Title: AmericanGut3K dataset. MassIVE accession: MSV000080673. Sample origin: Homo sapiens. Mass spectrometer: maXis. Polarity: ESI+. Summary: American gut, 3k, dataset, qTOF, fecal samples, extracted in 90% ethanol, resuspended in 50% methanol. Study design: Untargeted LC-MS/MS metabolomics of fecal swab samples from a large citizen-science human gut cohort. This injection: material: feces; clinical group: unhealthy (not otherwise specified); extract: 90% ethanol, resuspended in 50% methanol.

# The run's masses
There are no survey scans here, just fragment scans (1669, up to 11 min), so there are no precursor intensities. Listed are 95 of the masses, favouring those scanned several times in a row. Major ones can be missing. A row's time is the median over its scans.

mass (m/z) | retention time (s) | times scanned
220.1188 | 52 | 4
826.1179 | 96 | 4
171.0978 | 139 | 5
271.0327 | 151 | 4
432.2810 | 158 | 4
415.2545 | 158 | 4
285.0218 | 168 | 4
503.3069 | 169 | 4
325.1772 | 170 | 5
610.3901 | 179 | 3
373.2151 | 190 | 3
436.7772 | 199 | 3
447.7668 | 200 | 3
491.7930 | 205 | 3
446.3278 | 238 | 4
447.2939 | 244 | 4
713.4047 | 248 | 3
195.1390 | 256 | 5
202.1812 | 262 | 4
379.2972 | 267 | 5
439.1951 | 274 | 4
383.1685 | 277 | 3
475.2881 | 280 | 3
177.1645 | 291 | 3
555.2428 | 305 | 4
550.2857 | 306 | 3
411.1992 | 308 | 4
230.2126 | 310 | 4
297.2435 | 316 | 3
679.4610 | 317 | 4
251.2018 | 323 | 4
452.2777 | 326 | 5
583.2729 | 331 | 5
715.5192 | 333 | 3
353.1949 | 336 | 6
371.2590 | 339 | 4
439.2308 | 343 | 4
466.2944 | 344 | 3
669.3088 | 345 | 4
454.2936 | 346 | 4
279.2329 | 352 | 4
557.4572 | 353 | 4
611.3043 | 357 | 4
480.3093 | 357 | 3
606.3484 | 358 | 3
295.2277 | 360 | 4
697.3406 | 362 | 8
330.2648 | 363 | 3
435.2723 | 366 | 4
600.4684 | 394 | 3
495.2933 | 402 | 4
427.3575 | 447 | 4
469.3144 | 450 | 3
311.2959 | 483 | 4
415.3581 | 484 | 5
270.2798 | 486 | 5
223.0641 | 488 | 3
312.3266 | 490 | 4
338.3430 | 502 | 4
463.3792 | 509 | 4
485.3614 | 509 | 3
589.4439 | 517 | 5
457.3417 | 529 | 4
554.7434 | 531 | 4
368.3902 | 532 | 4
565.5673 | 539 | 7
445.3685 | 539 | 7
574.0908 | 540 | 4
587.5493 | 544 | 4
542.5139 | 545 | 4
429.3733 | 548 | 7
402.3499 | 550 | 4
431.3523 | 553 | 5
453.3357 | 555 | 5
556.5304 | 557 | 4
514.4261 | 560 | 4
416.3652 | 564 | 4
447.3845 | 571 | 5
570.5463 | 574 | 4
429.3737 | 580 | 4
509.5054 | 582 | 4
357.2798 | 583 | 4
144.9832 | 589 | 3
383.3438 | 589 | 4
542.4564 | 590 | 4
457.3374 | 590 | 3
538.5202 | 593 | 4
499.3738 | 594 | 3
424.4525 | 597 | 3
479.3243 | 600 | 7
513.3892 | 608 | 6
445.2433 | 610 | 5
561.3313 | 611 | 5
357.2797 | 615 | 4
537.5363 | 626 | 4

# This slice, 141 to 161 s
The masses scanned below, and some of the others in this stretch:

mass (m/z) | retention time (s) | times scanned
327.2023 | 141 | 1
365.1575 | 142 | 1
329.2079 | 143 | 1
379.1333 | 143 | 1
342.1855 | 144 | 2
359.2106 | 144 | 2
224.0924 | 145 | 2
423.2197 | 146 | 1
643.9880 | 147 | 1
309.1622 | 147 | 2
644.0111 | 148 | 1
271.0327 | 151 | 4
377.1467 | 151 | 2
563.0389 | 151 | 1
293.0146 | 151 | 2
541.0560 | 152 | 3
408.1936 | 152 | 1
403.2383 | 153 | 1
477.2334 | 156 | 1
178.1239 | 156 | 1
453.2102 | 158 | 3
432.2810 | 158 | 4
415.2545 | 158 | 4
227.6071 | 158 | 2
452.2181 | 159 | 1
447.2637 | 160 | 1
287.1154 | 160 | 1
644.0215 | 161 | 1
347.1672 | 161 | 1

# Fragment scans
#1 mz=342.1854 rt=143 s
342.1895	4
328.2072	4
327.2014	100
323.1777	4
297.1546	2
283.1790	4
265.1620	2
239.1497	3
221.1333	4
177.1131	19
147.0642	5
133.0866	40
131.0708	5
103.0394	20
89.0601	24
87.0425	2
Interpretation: Probably not a sample metabolite as such: magnesium adduct ion, MgC18H28N3S+. Estimated probability 0.64.

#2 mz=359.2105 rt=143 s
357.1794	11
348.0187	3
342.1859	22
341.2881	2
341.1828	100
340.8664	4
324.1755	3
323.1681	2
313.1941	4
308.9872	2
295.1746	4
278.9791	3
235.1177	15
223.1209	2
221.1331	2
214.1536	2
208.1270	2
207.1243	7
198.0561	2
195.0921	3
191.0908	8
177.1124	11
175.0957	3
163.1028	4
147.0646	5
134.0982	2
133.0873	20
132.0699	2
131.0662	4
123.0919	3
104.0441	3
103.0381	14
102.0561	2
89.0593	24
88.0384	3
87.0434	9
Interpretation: Probably not a sample metabolite as such: magnesium adduct ion, MgC17H35O4S+. Estimated probability 0.81.

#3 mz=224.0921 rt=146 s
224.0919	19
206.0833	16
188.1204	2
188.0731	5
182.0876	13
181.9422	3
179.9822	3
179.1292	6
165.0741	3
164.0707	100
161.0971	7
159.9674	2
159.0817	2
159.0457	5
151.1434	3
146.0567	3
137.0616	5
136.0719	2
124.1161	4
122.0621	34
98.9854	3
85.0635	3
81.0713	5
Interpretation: Likely formula C11H13NO4 ([M+H]+, ion C11H14NO4+). This scan alone may not settle the call. Estimated probability 0.93.
Peaks: 164.0707 C9H10NO2+ (loss of C2H4O2) | 224.0919 C11H14NO4+ (precursor)
Possible structures for C11H13NO4 [M+H]+ (probability): 3-(3-acetamido-4-hydroxyphenyl)propanoic acid, CC(=O)Nc1cc(CCC(=O)O)ccc1O: 0.24 | none of these: 0.76

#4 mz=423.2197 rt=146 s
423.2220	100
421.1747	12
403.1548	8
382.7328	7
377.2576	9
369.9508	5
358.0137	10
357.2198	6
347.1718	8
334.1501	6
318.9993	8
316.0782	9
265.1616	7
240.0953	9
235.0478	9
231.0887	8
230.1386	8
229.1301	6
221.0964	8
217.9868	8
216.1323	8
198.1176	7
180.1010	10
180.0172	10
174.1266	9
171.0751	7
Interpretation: Best ion formula, uncertain: C26H32ClN2O+. This scan alone may not settle the call.

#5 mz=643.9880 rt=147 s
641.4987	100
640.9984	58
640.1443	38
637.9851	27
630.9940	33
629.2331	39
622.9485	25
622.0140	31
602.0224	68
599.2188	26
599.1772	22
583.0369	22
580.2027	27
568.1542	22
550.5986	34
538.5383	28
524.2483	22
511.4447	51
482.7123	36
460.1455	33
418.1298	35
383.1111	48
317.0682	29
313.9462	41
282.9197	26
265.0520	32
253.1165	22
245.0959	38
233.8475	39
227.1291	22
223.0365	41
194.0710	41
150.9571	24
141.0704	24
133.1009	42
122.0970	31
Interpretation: Fragments with one fitting formula: 141.0704 C11H9+, 133.1009 C10H13+, 122.0970 C8H12N+.

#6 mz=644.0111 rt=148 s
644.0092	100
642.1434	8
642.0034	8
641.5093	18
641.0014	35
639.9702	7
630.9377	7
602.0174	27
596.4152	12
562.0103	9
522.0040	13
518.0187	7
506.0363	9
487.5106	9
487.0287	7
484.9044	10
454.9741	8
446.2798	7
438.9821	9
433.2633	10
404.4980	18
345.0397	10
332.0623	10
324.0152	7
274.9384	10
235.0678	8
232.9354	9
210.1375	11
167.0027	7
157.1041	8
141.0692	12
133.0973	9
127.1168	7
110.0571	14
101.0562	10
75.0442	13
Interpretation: Fragments with one fitting formula: 133.0973 C5H13N2O2+, 75.0442 C3H7O2+.

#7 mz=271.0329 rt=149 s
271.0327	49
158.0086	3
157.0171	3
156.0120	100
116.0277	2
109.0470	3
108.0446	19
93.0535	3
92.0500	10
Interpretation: [M+H]+, C9H10N4O2S2, Cc1nnc(NS(=O)(=O)c2ccc(N)cc2)s1, sulfamethizole [level 2].
Peaks: 92.0500 C6H6N+ (*c1ccc(N)cc1) | 108.0446 C6H6NO+ | 116.0277 C3H6N3S+ | 156.0120 C6H6NO2S+ (*S(=O)(=O)c1ccc(N)cc1) | 158.0086 C6H8NS2+ | 271.0327 C9H11N4O2S2+ (precursor)

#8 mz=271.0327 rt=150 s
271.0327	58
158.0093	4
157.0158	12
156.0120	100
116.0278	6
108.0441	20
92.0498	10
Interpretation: sulfamethizole, C9H10N4O2S2, [M+H]+, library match (level 2). SMILES Cc1nnc(NS(=O)(=O)c2ccc(N)cc2)s1.
Peaks: 92.0498 C6H6N+ (*c1ccc(N)cc1) | 108.0441 C6H6NO+ | 116.0278 C3H6N3S+ | 156.0120 C6H6NO2S+ (*S(=O)(=O)c1ccc(N)cc1) | 158.0093 C6H8NS2+ | 271.0327 C9H11N4O2S2+ (precursor)

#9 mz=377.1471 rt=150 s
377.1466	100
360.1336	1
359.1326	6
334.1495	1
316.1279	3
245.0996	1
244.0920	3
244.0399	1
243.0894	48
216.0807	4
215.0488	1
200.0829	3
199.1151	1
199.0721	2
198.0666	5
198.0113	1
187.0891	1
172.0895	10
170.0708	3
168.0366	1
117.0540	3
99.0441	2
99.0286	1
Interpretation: Formula C17H20N4O6, ion [M+H]+. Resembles Riboflavin (Cc1cc2nc3c(O)nc(=O)nc-3n(CC(O)C(O)C(O)CO)c2cc1C) but not peak for peak; possibly an isomer.
Peaks: 99.0441 C5H7O2+ | 117.0540 C5H9O3+ | 172.0895 C12H12O+• | 198.0666 C11H8N3O+ | 200.0829 C11H10N3O+ | 377.1466 C17H21N4O6+ (precursor)

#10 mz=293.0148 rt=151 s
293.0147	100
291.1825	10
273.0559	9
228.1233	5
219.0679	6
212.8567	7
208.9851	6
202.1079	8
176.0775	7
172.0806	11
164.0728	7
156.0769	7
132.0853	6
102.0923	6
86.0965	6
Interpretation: Appears at about the same time as scan 7, and the two masses fit one molecule, C9H10N4O2S2, as [M+H]+ there and [M+Na]+ here. The ion is then C9H10N4NaO2S2+.

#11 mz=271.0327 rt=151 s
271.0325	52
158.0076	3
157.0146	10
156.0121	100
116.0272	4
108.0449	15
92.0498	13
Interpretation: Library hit: sulfamethizole; C9H10N4O2S2; [M+H]+; Cc1nnc(NS(=O)(=O)c2ccc(N)cc2)s1.
Peaks: 92.0498 C6H6N+ (*c1ccc(N)cc1) | 108.0449 C6H6NO+ | 116.0272 C3H6N3S+ | 156.0121 C6H6NO2S+ (*S(=O)(=O)c1ccc(N)cc1) | 271.0325 C9H11N4O2S2+ (precursor)

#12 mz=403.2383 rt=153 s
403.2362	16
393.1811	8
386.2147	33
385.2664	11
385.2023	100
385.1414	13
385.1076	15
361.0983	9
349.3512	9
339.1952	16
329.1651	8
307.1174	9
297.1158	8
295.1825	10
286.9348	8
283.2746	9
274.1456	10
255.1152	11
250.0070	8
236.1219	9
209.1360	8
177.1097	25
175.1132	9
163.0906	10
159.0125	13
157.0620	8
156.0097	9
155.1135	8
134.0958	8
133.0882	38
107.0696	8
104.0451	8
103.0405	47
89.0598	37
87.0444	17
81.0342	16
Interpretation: Probably not a sample metabolite as such: magnesium adduct ion, MgC14H36N4O6Na+. This scan alone may not settle the call. Estimated probability 0.71.

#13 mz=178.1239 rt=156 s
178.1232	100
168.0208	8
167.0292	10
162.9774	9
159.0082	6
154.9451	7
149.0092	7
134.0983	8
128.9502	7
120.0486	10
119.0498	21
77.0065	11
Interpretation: Ion formula C11H16NO+; adduct and structure open. This scan alone may not settle the call.

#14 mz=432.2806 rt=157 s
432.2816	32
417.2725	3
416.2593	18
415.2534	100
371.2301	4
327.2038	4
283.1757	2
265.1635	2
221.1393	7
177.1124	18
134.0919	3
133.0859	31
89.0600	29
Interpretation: [M+NH4]+ of C18H38O10, probably Nonaethylene glycol, OCCOCCOCCOCCOCCOCCOCCOCCOCCO. Estimated probability 0.87. Class: Organooxygen compounds.
Peaks: 89.0600 C4H9O2+ (*CCOCCO) | 133.0859 C6H13O3+ (*CCOCCOCCO) | 177.1124 C8H17O4+ (*CCOCCOCCOCCO) | 221.1393 C10H21O5+ (*CCOCCOCCOCCOCCO) | 415.2534 C18H39O10+ (loss of NH3) | 432.2816 C18H42NO10+ (precursor)
Possible structures for C18H38O10 [M+NH4]+ (probability): Nonaethylene glycol, OCCOCCOCCOCCOCCOCCOCCOCCOCCO: 0.87 | none of these: 0.13

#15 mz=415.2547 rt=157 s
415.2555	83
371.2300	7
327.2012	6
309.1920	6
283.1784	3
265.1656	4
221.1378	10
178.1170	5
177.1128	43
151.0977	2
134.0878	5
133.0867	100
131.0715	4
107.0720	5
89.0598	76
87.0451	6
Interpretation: Comes out with scan 14, and together they fit one molecule, C18H38O10, as [M+NH4]+ there and [M+H]+ here. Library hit: Nonaethylene glycol; C18H38O10; [M+H]+; OCCOCCOCCOCCOCCOCCOCCOCCOCCO.
Peaks: 87.0451 C4H7O2+ | 89.0598 C4H9O2+ (*CCOCCO) | 131.0715 C6H11O3+ | 133.0867 C6H13O3+ (*CCOCCOCCO) | 177.1128 C8H17O4+ (*CCOCCOCCOCCO) | 221.1378 C10H21O5+ (*CCOCCOCCOCCOCCO) | 265.1656 C12H25O6+ (*CCOCCOCCOCCOCCOCCO) | 309.1920 C14H29O7+ (*CCOCCOCCOCCOCCOCCOCCO) | 327.2012 C14H31O8+ (*OCCOCCOCCOCCOCCOCCOCCO) | 371.2300 C16H35O9+ (loss of C2H4O) | 415.2555 C18H39O10+ (precursor)

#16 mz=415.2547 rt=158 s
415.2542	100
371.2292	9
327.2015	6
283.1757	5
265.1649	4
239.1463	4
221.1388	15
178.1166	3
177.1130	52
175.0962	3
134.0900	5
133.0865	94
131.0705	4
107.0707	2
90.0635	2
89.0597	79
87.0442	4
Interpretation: Elutes with scan 14, and the two masses fit one molecule, C18H38O10, as [M+NH4]+ there and [M+H]+ here. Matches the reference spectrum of Nonaethylene glycol. Formula C18H38O10, ion [M+H]+, structure OCCOCCOCCOCCOCCOCCOCCOCCOCCO. Regioisomers cannot be ruled out by MS2.
Peaks: 87.0442 C4H7O2+ | 89.0597 C4H9O2+ (*CCOCCO) | 107.0707 C4H11O3+ (*OCCOCCO) | 131.0705 C6H11O3+ | 133.0865 C6H13O3+ (*CCOCCOCCO) | 175.0962 C8H15O4+ | 177.1130 C8H17O4+ (*CCOCCOCCOCCO) | 221.1388 C10H21O5+ (*CCOCCOCCOCCOCCO) | 265.1649 C12H25O6+ (*CCOCCOCCOCCOCCOCCO) | 283.1757 C12H27O7+ (*OCCOCCOCCOCCOCCOCCO) | 327.2015 C14H31O8+ (*OCCOCCOCCOCCOCCOCCOCCO) | 371.2292 C16H35O9+ (loss of C2H4O) | 415.2542 C18H39O10+ (precursor)

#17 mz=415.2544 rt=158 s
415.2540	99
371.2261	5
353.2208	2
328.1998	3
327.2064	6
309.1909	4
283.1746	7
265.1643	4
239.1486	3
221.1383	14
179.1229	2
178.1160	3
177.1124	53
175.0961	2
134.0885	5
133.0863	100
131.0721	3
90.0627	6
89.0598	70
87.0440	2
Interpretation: Elutes with scan 14, and the two masses fit one molecule, C18H38O10, as [M+NH4]+ there and [M+H]+ here. Nonaethylene glycol, C18H38O10, [M+H]+, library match (level 2). SMILES OCCOCCOCCOCCOCCOCCOCCOCCOCCO.
Peaks: 87.0440 C4H7O2+ | 89.0598 C4H9O2+ (*CCOCCO) | 133.0863 C6H13O3+ (*CCOCCOCCO) | 175.0961 C8H15O4+ | 177.1124 C8H17O4+ (*CCOCCOCCOCCO) | 221.1383 C10H21O5+ (*CCOCCOCCOCCOCCO) | 239.1486 C10H23O6+ (*OCCOCCOCCOCCOCCO) | 265.1643 C12H25O6+ (*CCOCCOCCOCCOCCOCCO) | 283.1746 C12H27O7+ (*OCCOCCOCCOCCOCCOCCO) | 309.1909 C14H29O7+ (*CCOCCOCCOCCOCCOCCOCCO) | 415.2540 C18H39O10+ (precursor)

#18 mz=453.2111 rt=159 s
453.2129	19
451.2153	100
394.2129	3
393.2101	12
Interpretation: Comes out with scan 14, and together they fit one molecule, C18H38O10, as [M+NH4]+ there and [M+K]+ here. So this ion is probably C18H38KO10+.

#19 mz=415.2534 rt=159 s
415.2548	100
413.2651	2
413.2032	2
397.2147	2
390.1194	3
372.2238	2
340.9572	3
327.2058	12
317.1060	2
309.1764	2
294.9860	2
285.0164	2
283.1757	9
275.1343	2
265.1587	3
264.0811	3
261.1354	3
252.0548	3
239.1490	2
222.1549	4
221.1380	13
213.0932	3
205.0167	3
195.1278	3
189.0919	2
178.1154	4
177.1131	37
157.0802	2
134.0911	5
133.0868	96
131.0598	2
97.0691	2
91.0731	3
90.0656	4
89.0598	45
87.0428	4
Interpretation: Comes out with scan 14, and together they fit one molecule, C18H38O10, as [M+NH4]+ there and [M+H]+ here. [M+H]+ of C18H38O10, probably Nonaethylene glycol, OCCOCCOCCOCCOCCOCCOCCOCCOCCO. This scan alone may not settle the call. Estimated probability 0.84.
Peaks: 89.0598 C4H9O2+ (*CCOCCO) | 133.0868 C6H13O3+ (*CCOCCOCCO) | 177.1131 C8H17O4+ (*CCOCCOCCOCCO) | 221.1380 C10H21O5+ (*CCOCCOCCOCCOCCO) | 283.1757 C12H27O7+ (*OCCOCCOCCOCCOCCOCCO) | 415.2548 C18H39O10+ (precursor)
Possible structures for C18H38O10 [M+H]+ (probability): Nonaethylene glycol, OCCOCCOCCOCCOCCOCCOCCOCCOCCO: 0.84 | none of these: 0.16

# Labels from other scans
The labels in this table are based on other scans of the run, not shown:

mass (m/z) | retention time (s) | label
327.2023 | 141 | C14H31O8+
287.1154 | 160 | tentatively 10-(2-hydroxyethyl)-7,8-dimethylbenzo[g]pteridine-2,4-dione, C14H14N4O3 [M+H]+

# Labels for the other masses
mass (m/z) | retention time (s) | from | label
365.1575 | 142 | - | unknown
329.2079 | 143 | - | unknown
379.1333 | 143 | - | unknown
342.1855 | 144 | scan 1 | probably a magnesium adduct ion
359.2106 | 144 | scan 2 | probably a magnesium adduct ion
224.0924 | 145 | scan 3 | probably C11H13NO4 [M+H]+
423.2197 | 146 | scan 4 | tentatively C26H32ClN2O+
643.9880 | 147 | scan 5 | unknown
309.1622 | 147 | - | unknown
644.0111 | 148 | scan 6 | unknown
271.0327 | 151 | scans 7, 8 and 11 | putatively sulfamethizole, C9H10N4O2S2 [M+H]+, often an added standard
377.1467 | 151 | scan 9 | tentatively Riboflavin or an isomer, C17H20N4O6 [M+H]+
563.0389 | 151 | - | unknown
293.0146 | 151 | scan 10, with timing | probably [M+Na]+ of the molecule that gives 271.0327 (putatively sulfamethizole), often an added standard
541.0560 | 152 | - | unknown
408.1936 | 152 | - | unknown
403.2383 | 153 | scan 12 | probably a magnesium adduct ion
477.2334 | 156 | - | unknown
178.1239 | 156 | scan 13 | probably C11H16NO+
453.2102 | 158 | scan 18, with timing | probably [M+K]+ of the molecule that gives 415.2545 (putatively Nonaethylene glycol), usually a lab contaminant
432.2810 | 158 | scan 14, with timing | probably [M+NH4]+ of the molecule that gives 415.2545 (putatively Nonaethylene glycol), usually a lab contaminant
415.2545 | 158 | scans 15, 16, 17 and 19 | putatively Nonaethylene glycol, C18H38O10 [M+H]+, usually a lab contaminant
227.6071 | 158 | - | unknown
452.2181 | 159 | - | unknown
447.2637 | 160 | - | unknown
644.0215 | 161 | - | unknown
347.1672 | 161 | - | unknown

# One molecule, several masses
- At 151 s, 2 masses probably come from one molecule, putatively sulfamethizole (C9H10N4O2S2), often an added standard: 271.0327 [M+H]+ and 293.0146 [M+Na]+.
- At 158 s, 3 masses probably come from one molecule, putatively Nonaethylene glycol (C18H38O10), usually a lab contaminant: 415.2545 [M+H]+, 432.2810 [M+NH4]+ and 453.2102 [M+K]+.